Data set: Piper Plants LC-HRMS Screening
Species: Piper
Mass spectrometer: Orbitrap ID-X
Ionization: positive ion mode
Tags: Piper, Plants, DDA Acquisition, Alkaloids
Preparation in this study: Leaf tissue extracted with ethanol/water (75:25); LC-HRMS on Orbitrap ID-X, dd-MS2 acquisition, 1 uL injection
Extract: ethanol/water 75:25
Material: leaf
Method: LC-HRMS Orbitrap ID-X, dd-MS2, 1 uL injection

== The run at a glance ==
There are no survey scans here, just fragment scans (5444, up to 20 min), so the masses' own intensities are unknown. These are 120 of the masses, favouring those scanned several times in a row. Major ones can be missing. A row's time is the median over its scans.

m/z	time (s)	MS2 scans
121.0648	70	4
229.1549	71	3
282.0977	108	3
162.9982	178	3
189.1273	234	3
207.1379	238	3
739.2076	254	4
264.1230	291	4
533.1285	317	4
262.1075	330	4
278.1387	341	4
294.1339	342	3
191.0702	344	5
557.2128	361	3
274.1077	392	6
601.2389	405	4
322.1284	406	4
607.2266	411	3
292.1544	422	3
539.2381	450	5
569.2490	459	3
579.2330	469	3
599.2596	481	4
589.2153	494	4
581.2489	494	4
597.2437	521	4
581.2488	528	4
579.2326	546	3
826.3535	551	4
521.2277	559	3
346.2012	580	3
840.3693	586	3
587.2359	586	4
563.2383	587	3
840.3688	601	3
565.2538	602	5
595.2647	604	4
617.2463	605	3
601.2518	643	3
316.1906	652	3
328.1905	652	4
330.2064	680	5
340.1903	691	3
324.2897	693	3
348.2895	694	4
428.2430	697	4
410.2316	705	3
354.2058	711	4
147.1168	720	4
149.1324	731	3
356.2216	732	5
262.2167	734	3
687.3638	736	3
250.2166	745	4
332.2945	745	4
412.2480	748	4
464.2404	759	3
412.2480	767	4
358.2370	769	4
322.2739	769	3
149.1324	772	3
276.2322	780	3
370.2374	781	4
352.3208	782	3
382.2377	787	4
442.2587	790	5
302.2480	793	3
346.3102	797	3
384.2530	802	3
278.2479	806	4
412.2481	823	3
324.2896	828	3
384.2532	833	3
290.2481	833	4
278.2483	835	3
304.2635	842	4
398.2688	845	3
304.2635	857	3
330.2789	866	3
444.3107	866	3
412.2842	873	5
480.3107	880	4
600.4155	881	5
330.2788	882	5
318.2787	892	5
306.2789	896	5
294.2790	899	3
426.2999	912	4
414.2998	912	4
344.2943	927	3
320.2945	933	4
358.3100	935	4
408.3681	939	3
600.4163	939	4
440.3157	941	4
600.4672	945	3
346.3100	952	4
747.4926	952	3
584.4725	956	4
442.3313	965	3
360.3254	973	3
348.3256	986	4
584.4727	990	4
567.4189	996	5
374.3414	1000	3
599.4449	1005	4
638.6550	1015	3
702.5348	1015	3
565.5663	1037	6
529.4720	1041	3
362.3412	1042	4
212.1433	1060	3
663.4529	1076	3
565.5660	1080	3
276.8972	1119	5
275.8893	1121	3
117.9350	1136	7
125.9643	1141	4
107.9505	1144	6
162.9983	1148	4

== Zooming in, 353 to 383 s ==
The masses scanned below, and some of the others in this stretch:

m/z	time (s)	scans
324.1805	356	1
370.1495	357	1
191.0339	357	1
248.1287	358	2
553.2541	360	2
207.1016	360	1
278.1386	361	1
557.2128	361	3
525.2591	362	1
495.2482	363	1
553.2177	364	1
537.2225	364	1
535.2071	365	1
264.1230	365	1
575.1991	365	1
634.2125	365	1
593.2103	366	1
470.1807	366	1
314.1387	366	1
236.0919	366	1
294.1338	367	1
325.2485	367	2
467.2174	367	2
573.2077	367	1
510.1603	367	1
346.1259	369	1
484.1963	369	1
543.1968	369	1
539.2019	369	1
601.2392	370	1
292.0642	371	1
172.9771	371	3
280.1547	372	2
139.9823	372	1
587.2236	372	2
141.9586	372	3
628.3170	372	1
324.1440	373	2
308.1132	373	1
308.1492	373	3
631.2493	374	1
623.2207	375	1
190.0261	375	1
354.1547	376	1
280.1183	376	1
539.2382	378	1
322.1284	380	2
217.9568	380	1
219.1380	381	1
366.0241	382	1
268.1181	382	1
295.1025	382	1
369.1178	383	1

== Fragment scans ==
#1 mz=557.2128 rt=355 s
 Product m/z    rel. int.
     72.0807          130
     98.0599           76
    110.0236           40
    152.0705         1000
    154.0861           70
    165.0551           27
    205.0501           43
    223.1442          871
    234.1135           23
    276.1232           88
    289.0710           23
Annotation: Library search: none. No formula scored well. Fragments with one fitting formula: 154.0861 C8H12NO2+, 152.0705 C8H10NO2+, 98.0599 C5H8NO+, 72.0807 C4H10N+.

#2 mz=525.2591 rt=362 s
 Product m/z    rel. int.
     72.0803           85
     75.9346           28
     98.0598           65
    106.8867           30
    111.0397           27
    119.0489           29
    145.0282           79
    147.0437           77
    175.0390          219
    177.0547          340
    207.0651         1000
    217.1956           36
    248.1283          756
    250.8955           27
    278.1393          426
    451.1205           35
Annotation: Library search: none. No formula scored well. Fragments with one fitting formula: 98.0598 C5H8NO+, 72.0803 C4H10N+.

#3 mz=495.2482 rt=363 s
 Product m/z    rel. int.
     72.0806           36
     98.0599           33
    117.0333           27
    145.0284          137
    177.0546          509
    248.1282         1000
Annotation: Ion formula C28H35N2O6+; adduct and structure open. Estimated probability 0.98.
Fragment ions: 145.0284 C9H5O2+; 177.0546 C10H9O3+; 248.1282 C14H18NO3+

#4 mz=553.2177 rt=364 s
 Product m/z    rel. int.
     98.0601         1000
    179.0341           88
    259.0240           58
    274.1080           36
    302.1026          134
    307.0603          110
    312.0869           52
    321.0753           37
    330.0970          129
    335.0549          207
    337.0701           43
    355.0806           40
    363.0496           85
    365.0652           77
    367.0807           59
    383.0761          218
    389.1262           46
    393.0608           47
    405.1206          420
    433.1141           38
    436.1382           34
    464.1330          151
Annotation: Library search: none. Candidate ion formulas, none certain: C29H33N2O9+ 0.31. Fragments with one fitting formula: 98.0601 C5H8NO+.

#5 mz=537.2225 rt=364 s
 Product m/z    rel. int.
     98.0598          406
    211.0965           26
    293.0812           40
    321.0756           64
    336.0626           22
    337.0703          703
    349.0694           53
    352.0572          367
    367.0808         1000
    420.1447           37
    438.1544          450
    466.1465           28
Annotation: Tentative composition C29H33N2O8+. Estimated probability 0.51.
Fragment ions: 98.0598 C5H8NO+; 293.0812 C18H13O4+; 321.0756 C19H13O5+; 337.0703 C19H13O6+; 349.0694 C20H13O6+; 352.0572 C19H12O7+•; 367.0808 C20H15O7+; 438.1544 C24H24NO7+

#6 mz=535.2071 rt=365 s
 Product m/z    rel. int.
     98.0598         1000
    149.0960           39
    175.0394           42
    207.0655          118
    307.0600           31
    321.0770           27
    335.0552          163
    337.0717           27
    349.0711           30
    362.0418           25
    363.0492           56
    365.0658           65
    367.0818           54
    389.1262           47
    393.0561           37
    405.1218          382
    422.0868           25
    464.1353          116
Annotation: Tentative composition C29H31N2O8+. Estimated probability 0.51.
Fragment ions: 98.0598 C5H8NO+; 175.0394 C10H7O3+; 207.0655 C11H11O4+; 335.0552 C19H11O6+; 363.0492 C20H11O7+; 365.0658 C20H13O7+; 367.0818 C20H15O7+; 389.1262 C26H17N2O2+; 405.1218 C26H17N2O3+

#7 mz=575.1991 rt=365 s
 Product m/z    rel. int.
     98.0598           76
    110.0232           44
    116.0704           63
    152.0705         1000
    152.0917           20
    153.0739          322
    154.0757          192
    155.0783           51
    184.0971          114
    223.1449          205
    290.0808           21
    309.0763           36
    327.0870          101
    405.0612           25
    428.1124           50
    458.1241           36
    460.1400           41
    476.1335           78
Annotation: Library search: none. No formula scored well. Fragments with one fitting formula: 152.0705 C8H10NO2+, 116.0704 C5H10NO2+, 98.0598 C5H8NO+.

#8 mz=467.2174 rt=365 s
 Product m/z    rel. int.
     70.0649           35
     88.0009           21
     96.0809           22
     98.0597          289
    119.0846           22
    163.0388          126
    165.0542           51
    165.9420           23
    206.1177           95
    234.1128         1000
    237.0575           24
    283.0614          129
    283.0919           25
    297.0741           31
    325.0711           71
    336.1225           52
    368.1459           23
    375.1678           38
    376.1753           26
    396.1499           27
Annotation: Tentative composition C26H31N2O6+. Estimated probability 0.58.
Fragment ions: 98.0597 C5H8NO+; 163.0388 C9H7O3+; 165.0542 C9H9O3+; 206.1177 C12H16NO2+; 234.1128 C13H16NO3+; 325.0711 C18H13O6+; 336.1225 C20H18NO4+

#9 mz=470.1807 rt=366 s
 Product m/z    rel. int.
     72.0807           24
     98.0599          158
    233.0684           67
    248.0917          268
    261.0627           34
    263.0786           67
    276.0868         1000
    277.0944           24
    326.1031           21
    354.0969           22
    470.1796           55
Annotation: Precursor ion composition C25H28NO8+; no structure assigned.
Fragment ions: 98.0599 C5H8NO+; 248.0917 C13H14NO4+; 276.0868 C14H14NO5+; 470.1796 C25H28NO8+ precursor

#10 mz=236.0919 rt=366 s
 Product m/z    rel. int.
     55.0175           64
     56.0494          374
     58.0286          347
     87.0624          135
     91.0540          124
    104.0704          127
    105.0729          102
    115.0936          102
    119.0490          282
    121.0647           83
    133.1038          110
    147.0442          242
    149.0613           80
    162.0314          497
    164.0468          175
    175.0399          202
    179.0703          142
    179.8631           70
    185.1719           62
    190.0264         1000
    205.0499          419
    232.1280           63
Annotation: Ion C12H14NO4+, likely [M+H]+ of C12H13NO4; structure open. Estimated probability 0.98.
Ranked candidates for C12H13NO4 [M+H]+: CNC(=O)C=Cc1cc2c(cc1OC)OCO2 (in silico): 0.13; not listed: 0.87
Fragment ions: 55.0175 C3H3O+; 56.0494 C3H6N+; 58.0286 C2H4NO+; 91.0540 C7H7+; 104.0704 C4H10NO2+; 119.0490 C8H7O+; 121.0647 C8H9O+; 147.0442 C9H7O2+; 162.0314 C9H6O3+•; 164.0468 C9H8O3+•; 179.0703 C10H11O3+; 190.0264 C10H6O4+•; 205.0499 C11H9O4+

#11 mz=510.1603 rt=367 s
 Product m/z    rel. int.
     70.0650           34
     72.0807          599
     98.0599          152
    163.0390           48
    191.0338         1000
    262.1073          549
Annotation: Ion formula C23H28NO12+; adduct and structure open. Estimated probability 0.96.
Fragment ions: 72.0807 C4H10N+; 98.0599 C5H8NO+; 163.0390 C9H7O3+; 191.0338 C10H7O4+; 262.1073 C14H16NO4+

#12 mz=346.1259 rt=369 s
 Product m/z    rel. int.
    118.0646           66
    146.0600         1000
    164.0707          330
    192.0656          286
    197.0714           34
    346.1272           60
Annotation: Ion C16H21NNaO6+, likely [M+Na]+ of C16H21NO6; structure open. This ion alone may not settle the call. Estimated probability 0.81.
Fragment ions: 118.0646 C8H8N+; 146.0600 C9H8NO+; 164.0707 C9H10NO2+; 192.0656 C10H10NO3+; 346.1272 C16H21NNaO6+ precursor

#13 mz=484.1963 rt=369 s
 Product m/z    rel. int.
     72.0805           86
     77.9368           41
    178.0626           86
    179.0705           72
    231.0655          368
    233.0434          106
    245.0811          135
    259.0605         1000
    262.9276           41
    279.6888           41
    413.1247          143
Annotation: Tentative composition C26H30NO8+. Estimated probability 0.51.
Fragment ions: 72.0805 C4H10N+; 179.0705 C10H11O3+; 231.0655 C13H11O4+; 233.0434 C12H9O5+; 245.0811 C14H13O4+; 259.0605 C14H11O5+

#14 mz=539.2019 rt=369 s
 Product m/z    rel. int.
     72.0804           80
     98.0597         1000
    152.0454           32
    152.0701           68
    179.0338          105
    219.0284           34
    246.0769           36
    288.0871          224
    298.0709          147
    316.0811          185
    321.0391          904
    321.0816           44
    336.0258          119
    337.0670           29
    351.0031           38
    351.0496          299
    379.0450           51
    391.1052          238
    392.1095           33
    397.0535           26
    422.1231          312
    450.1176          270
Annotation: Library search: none. Candidate ion formulas, none certain: C28H31N2O9+ 0.43. Fragments with one fitting formula: 152.0701 C8H10NO2+, 98.0597 C5H8NO+, 72.0804 C4H10N+.

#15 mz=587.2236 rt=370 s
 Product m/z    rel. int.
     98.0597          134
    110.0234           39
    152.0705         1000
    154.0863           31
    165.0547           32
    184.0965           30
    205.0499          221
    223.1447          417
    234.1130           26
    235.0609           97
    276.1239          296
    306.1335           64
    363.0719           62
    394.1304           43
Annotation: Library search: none. No formula scored well. Fragments with one fitting formula: 152.0705 C8H10NO2+, 98.0597 C5H8NO+.

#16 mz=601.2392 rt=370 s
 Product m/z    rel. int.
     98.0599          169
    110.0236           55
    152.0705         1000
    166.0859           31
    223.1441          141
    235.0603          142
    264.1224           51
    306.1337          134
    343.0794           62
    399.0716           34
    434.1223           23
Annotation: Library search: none. No formula scored well. Fragments with one fitting formula: 152.0705 C8H10NO2+, 110.0236 C5H4NO2+, 98.0599 C5H8NO+.

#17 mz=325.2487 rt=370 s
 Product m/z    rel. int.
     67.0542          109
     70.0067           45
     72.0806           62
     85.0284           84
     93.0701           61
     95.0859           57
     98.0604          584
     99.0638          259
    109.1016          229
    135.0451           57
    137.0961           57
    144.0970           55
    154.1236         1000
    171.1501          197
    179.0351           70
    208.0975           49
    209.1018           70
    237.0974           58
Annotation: Tentative composition C18H33N2O3+.

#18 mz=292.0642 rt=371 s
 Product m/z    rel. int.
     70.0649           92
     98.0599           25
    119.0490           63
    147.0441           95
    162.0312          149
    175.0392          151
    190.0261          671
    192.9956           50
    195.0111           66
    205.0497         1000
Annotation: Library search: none. Candidate ion formulas, none certain: C14H14NO4S+ 0.84. Top candidate: [M+H]+ of C14H13NO4S. Under C14H14NO4S+: assigned product ions: 205.0497 C11H9O4+, 195.0111 C9H7O3S+, 192.9956 C9H5O3S+, 175.0392 C10H7O3+, 147.0441 C9H7O2+, 119.0490 C8H7O+, 70.0649 C4H8N+.

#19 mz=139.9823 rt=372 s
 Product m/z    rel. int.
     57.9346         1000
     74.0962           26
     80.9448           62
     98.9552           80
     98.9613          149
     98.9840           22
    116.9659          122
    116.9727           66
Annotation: Reads as inorganic or metal-containing ion. Estimated probability 0.80.

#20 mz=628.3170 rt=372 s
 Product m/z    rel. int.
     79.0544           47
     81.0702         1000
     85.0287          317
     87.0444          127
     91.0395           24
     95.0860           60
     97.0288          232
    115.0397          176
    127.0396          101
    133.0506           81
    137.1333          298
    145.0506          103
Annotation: Ion C27H50NO15+, likely [M+NH4]+ of C27H46O15; structure open. Estimated probability 0.96.
Fragment ions: 79.0544 C6H7+; 81.0702 C6H9+; 85.0287 C4H5O2+; 87.0444 C4H7O2+; 95.0860 C7H11+; 97.0288 C5H5O2+; 115.0397 C5H7O3+; 127.0396 C6H7O3+

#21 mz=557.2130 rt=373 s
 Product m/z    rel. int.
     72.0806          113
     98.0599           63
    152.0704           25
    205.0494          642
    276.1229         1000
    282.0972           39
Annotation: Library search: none. Candidate ion formulas, none certain: C28H33N2O10+ 0.37. Fragments with one fitting formula: 98.0599 C5H8NO+, 72.0806 C4H10N+.

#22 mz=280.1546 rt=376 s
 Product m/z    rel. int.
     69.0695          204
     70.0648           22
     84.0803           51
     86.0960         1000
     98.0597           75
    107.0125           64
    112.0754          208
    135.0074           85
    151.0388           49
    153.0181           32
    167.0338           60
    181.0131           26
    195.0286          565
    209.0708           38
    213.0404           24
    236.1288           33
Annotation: Tentative composition C15H22NO4+. Estimated probability 0.61.
Fragment ions: 69.0695 C5H9+; 84.0803 C5H10N+; 86.0960 C5H12N+; 98.0597 C5H8NO+; 112.0754 C6H10NO+; 151.0388 C8H7O3+; 167.0338 C8H7O4+

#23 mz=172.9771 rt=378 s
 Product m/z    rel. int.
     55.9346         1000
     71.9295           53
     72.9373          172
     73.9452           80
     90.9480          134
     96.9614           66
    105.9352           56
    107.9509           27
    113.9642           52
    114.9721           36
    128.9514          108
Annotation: Reads as inorganic or metal-containing ion. Estimated probability 0.80.

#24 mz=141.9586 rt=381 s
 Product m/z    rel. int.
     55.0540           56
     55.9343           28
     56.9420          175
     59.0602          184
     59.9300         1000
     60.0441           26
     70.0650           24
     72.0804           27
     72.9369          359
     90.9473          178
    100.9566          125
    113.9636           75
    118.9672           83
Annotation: Reads as inorganic or metal-containing ion. Estimated probability 0.80.

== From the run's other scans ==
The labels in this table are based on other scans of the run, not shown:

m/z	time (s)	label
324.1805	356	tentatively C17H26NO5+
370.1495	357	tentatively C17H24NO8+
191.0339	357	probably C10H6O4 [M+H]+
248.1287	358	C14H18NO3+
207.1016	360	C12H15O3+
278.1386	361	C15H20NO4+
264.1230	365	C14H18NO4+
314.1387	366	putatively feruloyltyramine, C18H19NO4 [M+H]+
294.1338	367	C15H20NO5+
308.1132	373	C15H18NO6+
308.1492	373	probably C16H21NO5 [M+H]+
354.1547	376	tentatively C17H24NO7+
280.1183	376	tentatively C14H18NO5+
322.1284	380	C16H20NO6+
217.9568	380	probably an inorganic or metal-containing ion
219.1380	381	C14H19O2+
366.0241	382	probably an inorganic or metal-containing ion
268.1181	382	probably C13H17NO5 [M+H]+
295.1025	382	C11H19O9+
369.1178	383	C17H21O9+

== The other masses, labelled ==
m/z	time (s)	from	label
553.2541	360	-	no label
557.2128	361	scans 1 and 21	no label
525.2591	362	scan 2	no label
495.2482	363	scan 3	C28H35N2O6+
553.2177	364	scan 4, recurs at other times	no label (perhaps background, or a peak's tail)
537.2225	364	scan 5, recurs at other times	tentatively C29H33N2O8+ (perhaps background, or a peak's tail)
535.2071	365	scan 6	tentatively C29H31N2O8+
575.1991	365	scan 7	no label
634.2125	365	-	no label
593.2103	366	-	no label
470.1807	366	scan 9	C25H28NO8+
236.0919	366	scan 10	probably C12H13NO4 [M+H]+
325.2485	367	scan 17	tentatively C18H33N2O3+
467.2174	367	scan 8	tentatively C26H31N2O6+
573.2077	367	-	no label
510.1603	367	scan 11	C23H28NO12+
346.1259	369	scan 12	probably C16H21NO6 [M+Na]+
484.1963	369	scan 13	tentatively C26H30NO8+
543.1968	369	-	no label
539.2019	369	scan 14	no label
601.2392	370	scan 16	no label
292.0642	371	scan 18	no label
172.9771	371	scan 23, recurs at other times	probably an inorganic or metal-containing ion (perhaps background, or a peak's tail)
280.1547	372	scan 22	tentatively C15H22NO4+
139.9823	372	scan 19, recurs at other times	probably an inorganic or metal-containing ion (perhaps background, or a peak's tail)
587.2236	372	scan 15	no label
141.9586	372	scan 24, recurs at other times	probably an inorganic or metal-containing ion (perhaps background, or a peak's tail)
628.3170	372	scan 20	probably C27H46O15 [M+NH4]+
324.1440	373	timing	probably [M+H]+ of the molecule that gives 346.1259 (C16H21NO6)
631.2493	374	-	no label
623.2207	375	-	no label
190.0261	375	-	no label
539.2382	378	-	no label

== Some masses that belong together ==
- At 369 s, 2 masses probably come from one molecule, C16H21NO6: 346.1259 [M+Na]+ and 324.1440 [M+H]+.